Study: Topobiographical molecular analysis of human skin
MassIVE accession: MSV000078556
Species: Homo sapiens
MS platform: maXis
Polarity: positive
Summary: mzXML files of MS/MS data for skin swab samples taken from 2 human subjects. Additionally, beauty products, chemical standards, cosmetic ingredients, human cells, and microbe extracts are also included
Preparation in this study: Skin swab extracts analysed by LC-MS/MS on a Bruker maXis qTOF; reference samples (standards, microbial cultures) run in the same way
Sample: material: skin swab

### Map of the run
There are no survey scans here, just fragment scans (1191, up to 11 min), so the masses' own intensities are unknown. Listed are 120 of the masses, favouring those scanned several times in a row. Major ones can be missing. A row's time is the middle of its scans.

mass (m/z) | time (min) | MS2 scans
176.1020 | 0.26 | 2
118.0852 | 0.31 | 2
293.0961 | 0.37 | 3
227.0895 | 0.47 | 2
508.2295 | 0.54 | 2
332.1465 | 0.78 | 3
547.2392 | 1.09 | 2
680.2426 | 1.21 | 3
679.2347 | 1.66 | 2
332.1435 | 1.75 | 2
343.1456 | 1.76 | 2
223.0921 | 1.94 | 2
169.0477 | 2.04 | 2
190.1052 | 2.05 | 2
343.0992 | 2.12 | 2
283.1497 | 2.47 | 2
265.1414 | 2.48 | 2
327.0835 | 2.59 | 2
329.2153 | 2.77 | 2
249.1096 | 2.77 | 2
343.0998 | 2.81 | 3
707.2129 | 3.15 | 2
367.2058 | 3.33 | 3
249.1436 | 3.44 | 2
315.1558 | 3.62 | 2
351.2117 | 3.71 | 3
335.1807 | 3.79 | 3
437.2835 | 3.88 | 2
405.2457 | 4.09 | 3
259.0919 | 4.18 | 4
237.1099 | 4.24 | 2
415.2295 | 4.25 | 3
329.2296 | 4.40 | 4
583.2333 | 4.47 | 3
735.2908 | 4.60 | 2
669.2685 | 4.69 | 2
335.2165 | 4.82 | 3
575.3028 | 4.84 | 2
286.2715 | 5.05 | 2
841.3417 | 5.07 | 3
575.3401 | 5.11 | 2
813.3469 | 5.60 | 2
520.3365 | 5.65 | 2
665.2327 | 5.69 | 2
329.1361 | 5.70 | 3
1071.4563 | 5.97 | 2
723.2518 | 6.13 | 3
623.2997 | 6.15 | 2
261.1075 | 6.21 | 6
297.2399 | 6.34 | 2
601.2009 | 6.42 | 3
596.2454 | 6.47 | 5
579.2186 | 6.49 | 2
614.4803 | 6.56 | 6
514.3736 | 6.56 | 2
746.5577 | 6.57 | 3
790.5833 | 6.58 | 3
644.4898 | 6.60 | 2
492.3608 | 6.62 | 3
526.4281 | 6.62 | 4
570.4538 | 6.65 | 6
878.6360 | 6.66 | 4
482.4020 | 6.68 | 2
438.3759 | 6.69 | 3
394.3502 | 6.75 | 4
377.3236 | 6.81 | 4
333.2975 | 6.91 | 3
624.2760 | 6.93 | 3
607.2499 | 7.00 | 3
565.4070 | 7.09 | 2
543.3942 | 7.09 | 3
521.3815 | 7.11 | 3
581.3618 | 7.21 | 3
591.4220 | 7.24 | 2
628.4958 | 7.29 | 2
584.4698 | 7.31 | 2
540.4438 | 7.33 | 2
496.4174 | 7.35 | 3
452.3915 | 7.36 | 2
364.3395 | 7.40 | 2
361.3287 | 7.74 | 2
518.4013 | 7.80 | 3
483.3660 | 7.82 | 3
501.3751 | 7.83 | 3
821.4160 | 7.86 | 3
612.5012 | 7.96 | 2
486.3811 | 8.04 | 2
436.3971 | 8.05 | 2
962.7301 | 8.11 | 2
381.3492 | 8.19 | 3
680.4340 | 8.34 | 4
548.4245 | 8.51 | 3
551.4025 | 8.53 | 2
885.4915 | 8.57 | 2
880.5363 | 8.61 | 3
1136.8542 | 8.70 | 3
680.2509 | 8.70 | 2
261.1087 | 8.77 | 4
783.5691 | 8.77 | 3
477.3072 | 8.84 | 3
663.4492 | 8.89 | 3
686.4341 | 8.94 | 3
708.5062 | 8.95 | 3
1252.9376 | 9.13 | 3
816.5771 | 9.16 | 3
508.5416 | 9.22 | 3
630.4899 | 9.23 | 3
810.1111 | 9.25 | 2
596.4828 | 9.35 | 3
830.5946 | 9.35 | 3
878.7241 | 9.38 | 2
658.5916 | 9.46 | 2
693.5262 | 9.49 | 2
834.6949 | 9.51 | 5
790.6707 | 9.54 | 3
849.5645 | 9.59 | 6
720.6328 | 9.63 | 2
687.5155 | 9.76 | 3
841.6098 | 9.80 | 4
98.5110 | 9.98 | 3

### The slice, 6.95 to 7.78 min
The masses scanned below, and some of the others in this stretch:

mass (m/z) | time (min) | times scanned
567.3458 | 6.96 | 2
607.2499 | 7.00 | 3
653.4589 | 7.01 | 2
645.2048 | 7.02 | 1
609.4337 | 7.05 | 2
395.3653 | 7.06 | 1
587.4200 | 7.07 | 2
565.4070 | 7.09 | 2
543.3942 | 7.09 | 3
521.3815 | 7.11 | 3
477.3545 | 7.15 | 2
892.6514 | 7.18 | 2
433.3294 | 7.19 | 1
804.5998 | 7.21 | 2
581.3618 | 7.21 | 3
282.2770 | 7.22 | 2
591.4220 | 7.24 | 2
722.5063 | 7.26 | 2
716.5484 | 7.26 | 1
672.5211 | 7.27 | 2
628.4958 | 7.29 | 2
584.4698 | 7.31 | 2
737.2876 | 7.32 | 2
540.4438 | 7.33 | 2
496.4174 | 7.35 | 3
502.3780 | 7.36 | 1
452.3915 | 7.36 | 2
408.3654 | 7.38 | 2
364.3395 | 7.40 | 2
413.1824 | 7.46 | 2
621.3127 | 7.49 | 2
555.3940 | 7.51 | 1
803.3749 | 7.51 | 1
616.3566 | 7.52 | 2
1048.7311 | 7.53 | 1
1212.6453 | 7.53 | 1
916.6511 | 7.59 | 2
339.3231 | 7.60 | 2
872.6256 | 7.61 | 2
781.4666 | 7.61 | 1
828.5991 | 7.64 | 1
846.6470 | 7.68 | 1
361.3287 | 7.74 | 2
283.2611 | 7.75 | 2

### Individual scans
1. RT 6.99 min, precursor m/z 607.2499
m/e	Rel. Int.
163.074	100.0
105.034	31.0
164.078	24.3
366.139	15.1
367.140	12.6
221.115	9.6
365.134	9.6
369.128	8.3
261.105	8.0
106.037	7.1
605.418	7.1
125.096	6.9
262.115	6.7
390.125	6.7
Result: Best ion formula, uncertain: C34H39O10+. This ion alone may not settle the call. (p = 0.73).
Peak assignments: 369.128: C21H21O6+ | 367.140: C18H23O8+ | 365.134: C22H21O5+ | 221.115: C13H17O3+ | 163.074: C10H11O2+ | 125.096: C8H13O+ | 105.034: C7H5O+

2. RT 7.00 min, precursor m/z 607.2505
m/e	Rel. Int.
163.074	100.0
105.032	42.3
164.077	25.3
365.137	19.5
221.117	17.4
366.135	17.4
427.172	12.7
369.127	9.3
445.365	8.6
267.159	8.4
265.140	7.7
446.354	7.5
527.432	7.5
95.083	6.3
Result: Best ion formula, uncertain: C34H39O10+. This ion alone may not settle the call. (p = 0.73).
Peak assignments: 369.127: C21H21O6+ | 365.137: C22H21O5+ | 267.159: C15H23O4+ | 265.140: C15H21O4+ | 221.117: C13H17O3+ | 163.074: C10H11O2+ | 105.032: C7H5O+ | 95.083: C7H11+

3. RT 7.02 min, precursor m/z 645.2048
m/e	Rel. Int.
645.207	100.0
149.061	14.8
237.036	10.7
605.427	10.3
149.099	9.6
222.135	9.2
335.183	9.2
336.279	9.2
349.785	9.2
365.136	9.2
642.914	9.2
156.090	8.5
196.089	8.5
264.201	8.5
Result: Best ion formula, uncertain: C34H38KO10+. This ion alone may not settle the call.

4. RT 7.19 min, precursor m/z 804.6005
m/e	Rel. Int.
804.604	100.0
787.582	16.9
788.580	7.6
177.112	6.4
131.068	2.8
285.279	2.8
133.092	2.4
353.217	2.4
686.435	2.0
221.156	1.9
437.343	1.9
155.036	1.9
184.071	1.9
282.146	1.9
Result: Likely formula C40H82O14 ([M+NH4]+, ion C40H86NO14+). This scan alone may not settle the call. (p = 0.88).
Ranked candidates for C40H82O14 [M+NH4]+: CCCCCCCCCCCCCCOCCOCCOCCOCCOCCOCCOCCOCCOCCOCCOCCOCCOCCO: 0.33 | other: 0.67
Peak assignments: 804.604: C40H86NO14+ precursor | 787.582: C40H83O14+ | 285.279: C18H37O2+ | 282.146: C18H20NO2+ | 177.112: C8H17O4+ | 131.068: C6H11O3+

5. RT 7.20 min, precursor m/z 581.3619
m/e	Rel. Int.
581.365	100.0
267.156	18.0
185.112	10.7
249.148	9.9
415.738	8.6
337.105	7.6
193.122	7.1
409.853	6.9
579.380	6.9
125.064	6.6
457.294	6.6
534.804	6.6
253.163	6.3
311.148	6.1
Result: Best ion formula, uncertain: C30H54NaO9+. This ion alone may not settle the call.

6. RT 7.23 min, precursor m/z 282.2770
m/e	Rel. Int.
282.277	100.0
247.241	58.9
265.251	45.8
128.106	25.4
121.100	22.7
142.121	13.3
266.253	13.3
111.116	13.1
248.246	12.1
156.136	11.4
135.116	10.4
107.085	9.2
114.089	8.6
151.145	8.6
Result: Likely the lipid FA 18:1 amide (C18H35NO, [M+H]+). (p = 0.75).
Peak assignments: 282.277: C18H36NO+ precursor | 265.251: C18H33O+ | 247.241: C18H31+ | 156.136: C9H18NO+ | 151.145: C11H19+ | 142.121: C8H16NO+ | 135.116: C10H15+ | 128.106: C7H14NO+ | 121.100: C9H13+ | 114.089: C6H12NO+ | 111.116: C8H15+ | 107.085: C8H11+

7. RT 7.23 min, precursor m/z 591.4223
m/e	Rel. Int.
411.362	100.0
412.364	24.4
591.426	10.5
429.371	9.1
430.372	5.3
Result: [M+H]+ of C35H58O7; a weak lead is CCC(CCC(C)C1CCC2C3C(=O)C=C4CC(OC5OC(CO)C(O)C(O)C5O)CCC4(C)C3CCC12C)C(C)C or something close to it. (p = 0.58).
Peak assignments: 591.426: C35H59O7+ precursor | 429.371: C29H49O2+ | 411.362: C29H47O+

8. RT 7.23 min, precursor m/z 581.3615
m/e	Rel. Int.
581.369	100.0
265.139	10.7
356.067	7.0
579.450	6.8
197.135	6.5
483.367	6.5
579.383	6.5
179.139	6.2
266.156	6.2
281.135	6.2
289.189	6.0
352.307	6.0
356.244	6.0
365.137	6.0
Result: Best ion formula, uncertain: C30H54NaO9+. This ion alone may not settle the call.

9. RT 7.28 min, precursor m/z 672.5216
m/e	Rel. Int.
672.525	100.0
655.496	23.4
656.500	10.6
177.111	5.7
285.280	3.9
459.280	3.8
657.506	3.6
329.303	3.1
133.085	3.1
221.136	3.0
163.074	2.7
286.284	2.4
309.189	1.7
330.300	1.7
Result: Likely formula C34H70O11 ([M+NH4]+, ion C34H74NO11+). (p = 0.82). Class: Organooxygen compounds.
Ranked candidates for C34H70O11 [M+NH4]+: CCCCCCCCCCCCCCOCCOCCOCCOCCOCCOCCOCCOCCOCCOCCO: 0.45 | other: 0.55
Peak assignments: 672.525: C34H74NO11+ precursor | 655.496: C34H71O11+ | 459.280: C20H43O11+ | 330.300: C19H40NO3+ | 329.303: C20H41O3+ | 309.189: C14H29O7+ | 285.280: C18H37O2+ | 221.136: C10H21O5+ | 177.111: C8H17O4+ | 163.074: C10H11O2+ | 133.085: C6H13O3+

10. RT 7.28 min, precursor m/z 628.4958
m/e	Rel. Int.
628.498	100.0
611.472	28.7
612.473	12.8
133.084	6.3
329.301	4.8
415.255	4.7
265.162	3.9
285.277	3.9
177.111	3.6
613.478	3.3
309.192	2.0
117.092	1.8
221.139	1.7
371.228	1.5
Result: [M+NH4]+ of C32H66O10; a weak lead is CCCCCCCCCCCCCCOCCOCCOCCOCCOCCOCCOCCOCCOCCO or something close to it. (p = 0.50).
Peak assignments: 628.498: C32H70NO10+ precursor | 611.472: C32H67O10+ | 415.255: C18H39O10+ | 371.228: C16H35O9+ | 329.301: C20H41O3+ | 285.277: C18H37O2+ | 265.162: C12H25O6+ | 221.139: C10H21O5+ | 177.111: C8H17O4+ | 133.084: C6H13O3+ | 117.092: C6H13O2+

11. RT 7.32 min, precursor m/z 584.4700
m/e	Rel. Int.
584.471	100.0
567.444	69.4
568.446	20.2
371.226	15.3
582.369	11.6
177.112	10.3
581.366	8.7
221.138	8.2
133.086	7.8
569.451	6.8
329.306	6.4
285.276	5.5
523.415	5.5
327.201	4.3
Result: Likely formula C30H62O9 ([M+NH4]+, ion C30H66NO9+). (p = 0.90). Class: Organooxygen compounds.
Ranked candidates for C30H62O9 [M+NH4]+: CCCCCCCCCCCCCCOCCOCCOCCOCCOCCOCCOCCOCCO: 0.51 | other: 0.49
Peak assignments: 584.471: C30H66NO9+ precursor | 567.444: C30H63O9+ | 523.415: C28H59O8+ | 371.226: C16H35O9+ | 327.201: C14H31O8+ | 285.276: C18H37O2+ | 221.138: C10H21O5+ | 177.112: C8H17O4+ | 133.086: C6H13O3+

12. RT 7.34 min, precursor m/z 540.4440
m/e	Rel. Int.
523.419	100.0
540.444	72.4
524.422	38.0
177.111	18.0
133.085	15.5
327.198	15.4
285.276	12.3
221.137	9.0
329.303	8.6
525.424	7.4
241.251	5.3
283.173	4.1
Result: [M+NH4]+ of C28H58O8; a weak lead is CCCCCCCCCCCCCCOCCOCCOCCOCCOCCOCCOCCO or something close to it. (p = 0.64).
Peak assignments: 540.444: C28H62NO8+ precursor | 523.419: C28H59O8+ | 327.198: C14H31O8+ | 285.276: C18H37O2+ | 283.173: C12H27O7+ | 241.251: C16H33O+

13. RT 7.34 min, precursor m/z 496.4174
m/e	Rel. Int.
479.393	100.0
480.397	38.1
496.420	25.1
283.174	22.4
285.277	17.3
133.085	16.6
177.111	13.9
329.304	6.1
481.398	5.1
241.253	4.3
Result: [M+NH4]+ of C26H54O7; a weak lead is 3,6,9,12,15,18-Hexaoxadotriacontan-1-ol, CCCCCCCCCCCCCCOCCOCCOCCOCCOCCOCCO or something close to it. (p = 0.52).
Peak assignments: 496.420: C26H58NO7+ precursor | 479.393: C26H55O7+ | 283.174: C12H27O7+ | 241.253: C16H33O+

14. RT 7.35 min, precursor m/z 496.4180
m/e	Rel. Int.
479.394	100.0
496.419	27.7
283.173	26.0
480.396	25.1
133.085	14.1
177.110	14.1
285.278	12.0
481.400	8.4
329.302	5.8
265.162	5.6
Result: [M+NH4]+ of C26H54O7; a weak lead is 3,6,9,12,15,18-Hexaoxadotriacontan-1-ol, CCCCCCCCCCCCCCOCCOCCOCCOCCOCCOCCO or something close to it. (p = 0.53). Class: Organooxygen compounds.
Peak assignments: 496.419: C26H58NO7+ precursor | 479.394: C26H55O7+ | 283.173: C12H27O7+ | 265.162: C12H25O6+

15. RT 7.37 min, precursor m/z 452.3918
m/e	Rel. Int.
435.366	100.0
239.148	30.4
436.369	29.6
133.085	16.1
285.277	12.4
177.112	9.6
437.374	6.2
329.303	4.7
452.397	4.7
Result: [M+NH4]+ of C24H50O6; a weak lead is CCCCCCCCCCCCCCOCCOCCOCCOCCOCCO or something close to it. (p = 0.65). Class: Organooxygen compounds.
Peak assignments: 452.397: C24H54NO6+ precursor | 435.366: C24H51O6+ | 239.148: C10H23O6+

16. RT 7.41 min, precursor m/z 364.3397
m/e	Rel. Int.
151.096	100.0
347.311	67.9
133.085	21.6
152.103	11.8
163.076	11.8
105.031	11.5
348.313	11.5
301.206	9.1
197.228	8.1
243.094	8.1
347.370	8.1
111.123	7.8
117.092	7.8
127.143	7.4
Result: [M+NH4]+ of C20H42O4; a weak lead is 2-[2-(2-tetradecoxyethoxy)ethoxy]ethanol, CCCCCCCCCCCCCCOCCOCCOCCO or something close to it. This scan alone may not settle the call. (p = 0.65).
Peak assignments: 347.311: C20H43O4+ | 151.096: C6H15O4+ | 117.092: C6H13O2+

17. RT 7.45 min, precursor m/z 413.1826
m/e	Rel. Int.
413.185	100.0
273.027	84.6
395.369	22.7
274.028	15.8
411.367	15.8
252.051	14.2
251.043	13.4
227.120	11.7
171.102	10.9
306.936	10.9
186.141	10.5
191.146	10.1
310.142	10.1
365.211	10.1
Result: The ion is C22H31NaO4P+. This ion alone may not settle the call.

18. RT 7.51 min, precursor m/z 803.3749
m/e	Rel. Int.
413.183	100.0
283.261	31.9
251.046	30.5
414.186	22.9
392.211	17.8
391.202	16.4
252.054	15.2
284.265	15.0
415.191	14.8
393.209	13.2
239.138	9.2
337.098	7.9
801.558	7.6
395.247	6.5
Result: Best ion formula, uncertain: C44H62NaO8P2+. This ion alone may not settle the call. (p = 0.59).
Peak assignments: 283.261: C18H35O2+

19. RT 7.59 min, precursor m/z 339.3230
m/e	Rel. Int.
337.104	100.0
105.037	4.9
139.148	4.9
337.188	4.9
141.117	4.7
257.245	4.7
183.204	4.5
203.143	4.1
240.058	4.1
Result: Best ion formula, uncertain: C22H43O2+. This scan alone may not settle the call. Much of the strong signal is not assigned to this ion.

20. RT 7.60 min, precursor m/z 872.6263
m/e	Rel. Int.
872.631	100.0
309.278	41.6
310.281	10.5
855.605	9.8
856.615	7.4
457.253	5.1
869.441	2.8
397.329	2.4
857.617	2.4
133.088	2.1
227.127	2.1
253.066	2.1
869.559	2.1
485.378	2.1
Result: Likely formula C44H86O15 ([M+NH4]+, ion C44H90NO15+). This scan alone may not settle the call. (p = 0.75).
Ranked candidates for C44H86O15 [M+NH4]+: CCCCCCCCC=CCCCCCCCC(=O)OCCOCCOCCOCCOCCOCCOCCOCCOCCOCCOCCOCCOCCO (in silico): 0.14 | other: 0.86
Peak assignments: 872.631: C44H90NO15+ precursor | 855.605: C44H87O15+ | 397.329: C24H45O4+ | 309.278: C20H37O2+ | 227.127: C12H19O4+

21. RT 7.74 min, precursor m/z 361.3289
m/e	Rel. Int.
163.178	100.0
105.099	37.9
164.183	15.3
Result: Best ion formula, uncertain: C21H45O4+. This ion alone may not settle the call. Much of the strong signal is not assigned to this ion.

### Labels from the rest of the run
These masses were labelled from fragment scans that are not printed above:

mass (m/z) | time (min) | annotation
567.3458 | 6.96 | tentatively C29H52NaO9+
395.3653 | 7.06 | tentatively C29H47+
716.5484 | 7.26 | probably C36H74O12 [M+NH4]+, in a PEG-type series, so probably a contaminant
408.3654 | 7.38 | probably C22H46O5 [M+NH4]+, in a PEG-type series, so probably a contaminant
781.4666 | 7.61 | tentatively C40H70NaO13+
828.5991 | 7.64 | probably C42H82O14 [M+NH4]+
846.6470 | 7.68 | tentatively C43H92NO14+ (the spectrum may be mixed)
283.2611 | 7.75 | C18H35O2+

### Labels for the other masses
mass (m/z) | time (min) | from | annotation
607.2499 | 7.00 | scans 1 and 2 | tentatively C34H39O10+
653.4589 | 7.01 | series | likely a PEG-type polymer or detergent, one of a series with steps of C2H4O
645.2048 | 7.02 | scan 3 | tentatively C34H38KO10+
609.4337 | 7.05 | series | likely a PEG-type polymer or detergent, one of a series with steps of C2H4O
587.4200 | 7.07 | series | likely a PEG-type polymer or detergent, one of a series with steps of C2H4O
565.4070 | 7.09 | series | likely a PEG-type polymer or detergent, one of a series with steps of C2H4O
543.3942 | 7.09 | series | likely a PEG-type polymer or detergent, one of a series with steps of C2H4O
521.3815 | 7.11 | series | likely a PEG-type polymer or detergent, one of a series with steps of C2H4O
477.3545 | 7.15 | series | likely a PEG-type polymer or detergent, one of a series with steps of C2H4O
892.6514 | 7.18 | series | likely a PEG-type polymer or detergent, one of a series with steps of C2H4O
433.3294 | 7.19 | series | likely a PEG-type polymer or detergent, one of a series with steps of C2H4O
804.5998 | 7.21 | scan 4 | probably C40H82O14 [M+NH4]+, in a PEG-type series, so probably a contaminant
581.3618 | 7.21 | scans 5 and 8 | tentatively C30H54NaO9+
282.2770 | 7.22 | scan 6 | likely FA 18:1 amide, C18H35NO [M+H]+, usually a lab contaminant
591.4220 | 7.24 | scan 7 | tentatively CCC(CCC(C)C1CCC2C3C(=O)C=C4CC(OC5OC(CO)C(O)C(O)C5O)CCC4(C)C3CCC12C)C(C)C or an isomer, C35H58O7 [M+H]+
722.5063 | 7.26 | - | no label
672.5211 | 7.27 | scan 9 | probably C34H70O11 [M+NH4]+, in a PEG-type series, so probably a contaminant
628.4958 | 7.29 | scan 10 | tentatively CCCCCCCCCCCCCCOCCOCCOCCOCCOCCOCCOCCOCCOCCO or an isomer, C32H66O10 [M+NH4]+, usually a lab contaminant
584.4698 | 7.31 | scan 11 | probably C30H62O9 [M+NH4]+, in a PEG-type series, so probably a contaminant
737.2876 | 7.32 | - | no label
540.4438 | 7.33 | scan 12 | tentatively CCCCCCCCCCCCCCOCCOCCOCCOCCOCCOCCOCCO or an isomer, C28H58O8 [M+NH4]+, usually a lab contaminant
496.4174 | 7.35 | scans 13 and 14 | tentatively 3,6,9,12,15,18-Hexaoxadotriacontan-1-ol or an isomer, C26H54O7 [M+NH4]+, usually a lab contaminant
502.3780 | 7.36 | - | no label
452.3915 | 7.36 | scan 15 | tentatively CCCCCCCCCCCCCCOCCOCCOCCOCCOCCO or an isomer, C24H50O6 [M+NH4]+, usually a lab contaminant
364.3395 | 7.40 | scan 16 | tentatively 2-[2-(2-tetradecoxyethoxy)ethoxy]ethanol or an isomer, C20H42O4 [M+NH4]+, usually a lab contaminant
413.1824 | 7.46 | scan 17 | probably C22H31NaO4P+
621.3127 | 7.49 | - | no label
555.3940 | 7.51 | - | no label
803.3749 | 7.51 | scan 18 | tentatively C44H62NaO8P2+
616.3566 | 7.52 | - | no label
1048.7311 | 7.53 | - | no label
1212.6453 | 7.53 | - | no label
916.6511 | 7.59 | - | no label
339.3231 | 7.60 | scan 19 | tentatively C22H43O2+ (the spectrum may be mixed)
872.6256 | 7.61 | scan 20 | probably C44H86O15 [M+NH4]+
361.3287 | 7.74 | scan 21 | tentatively C21H45O4+ (the spectrum may be mixed)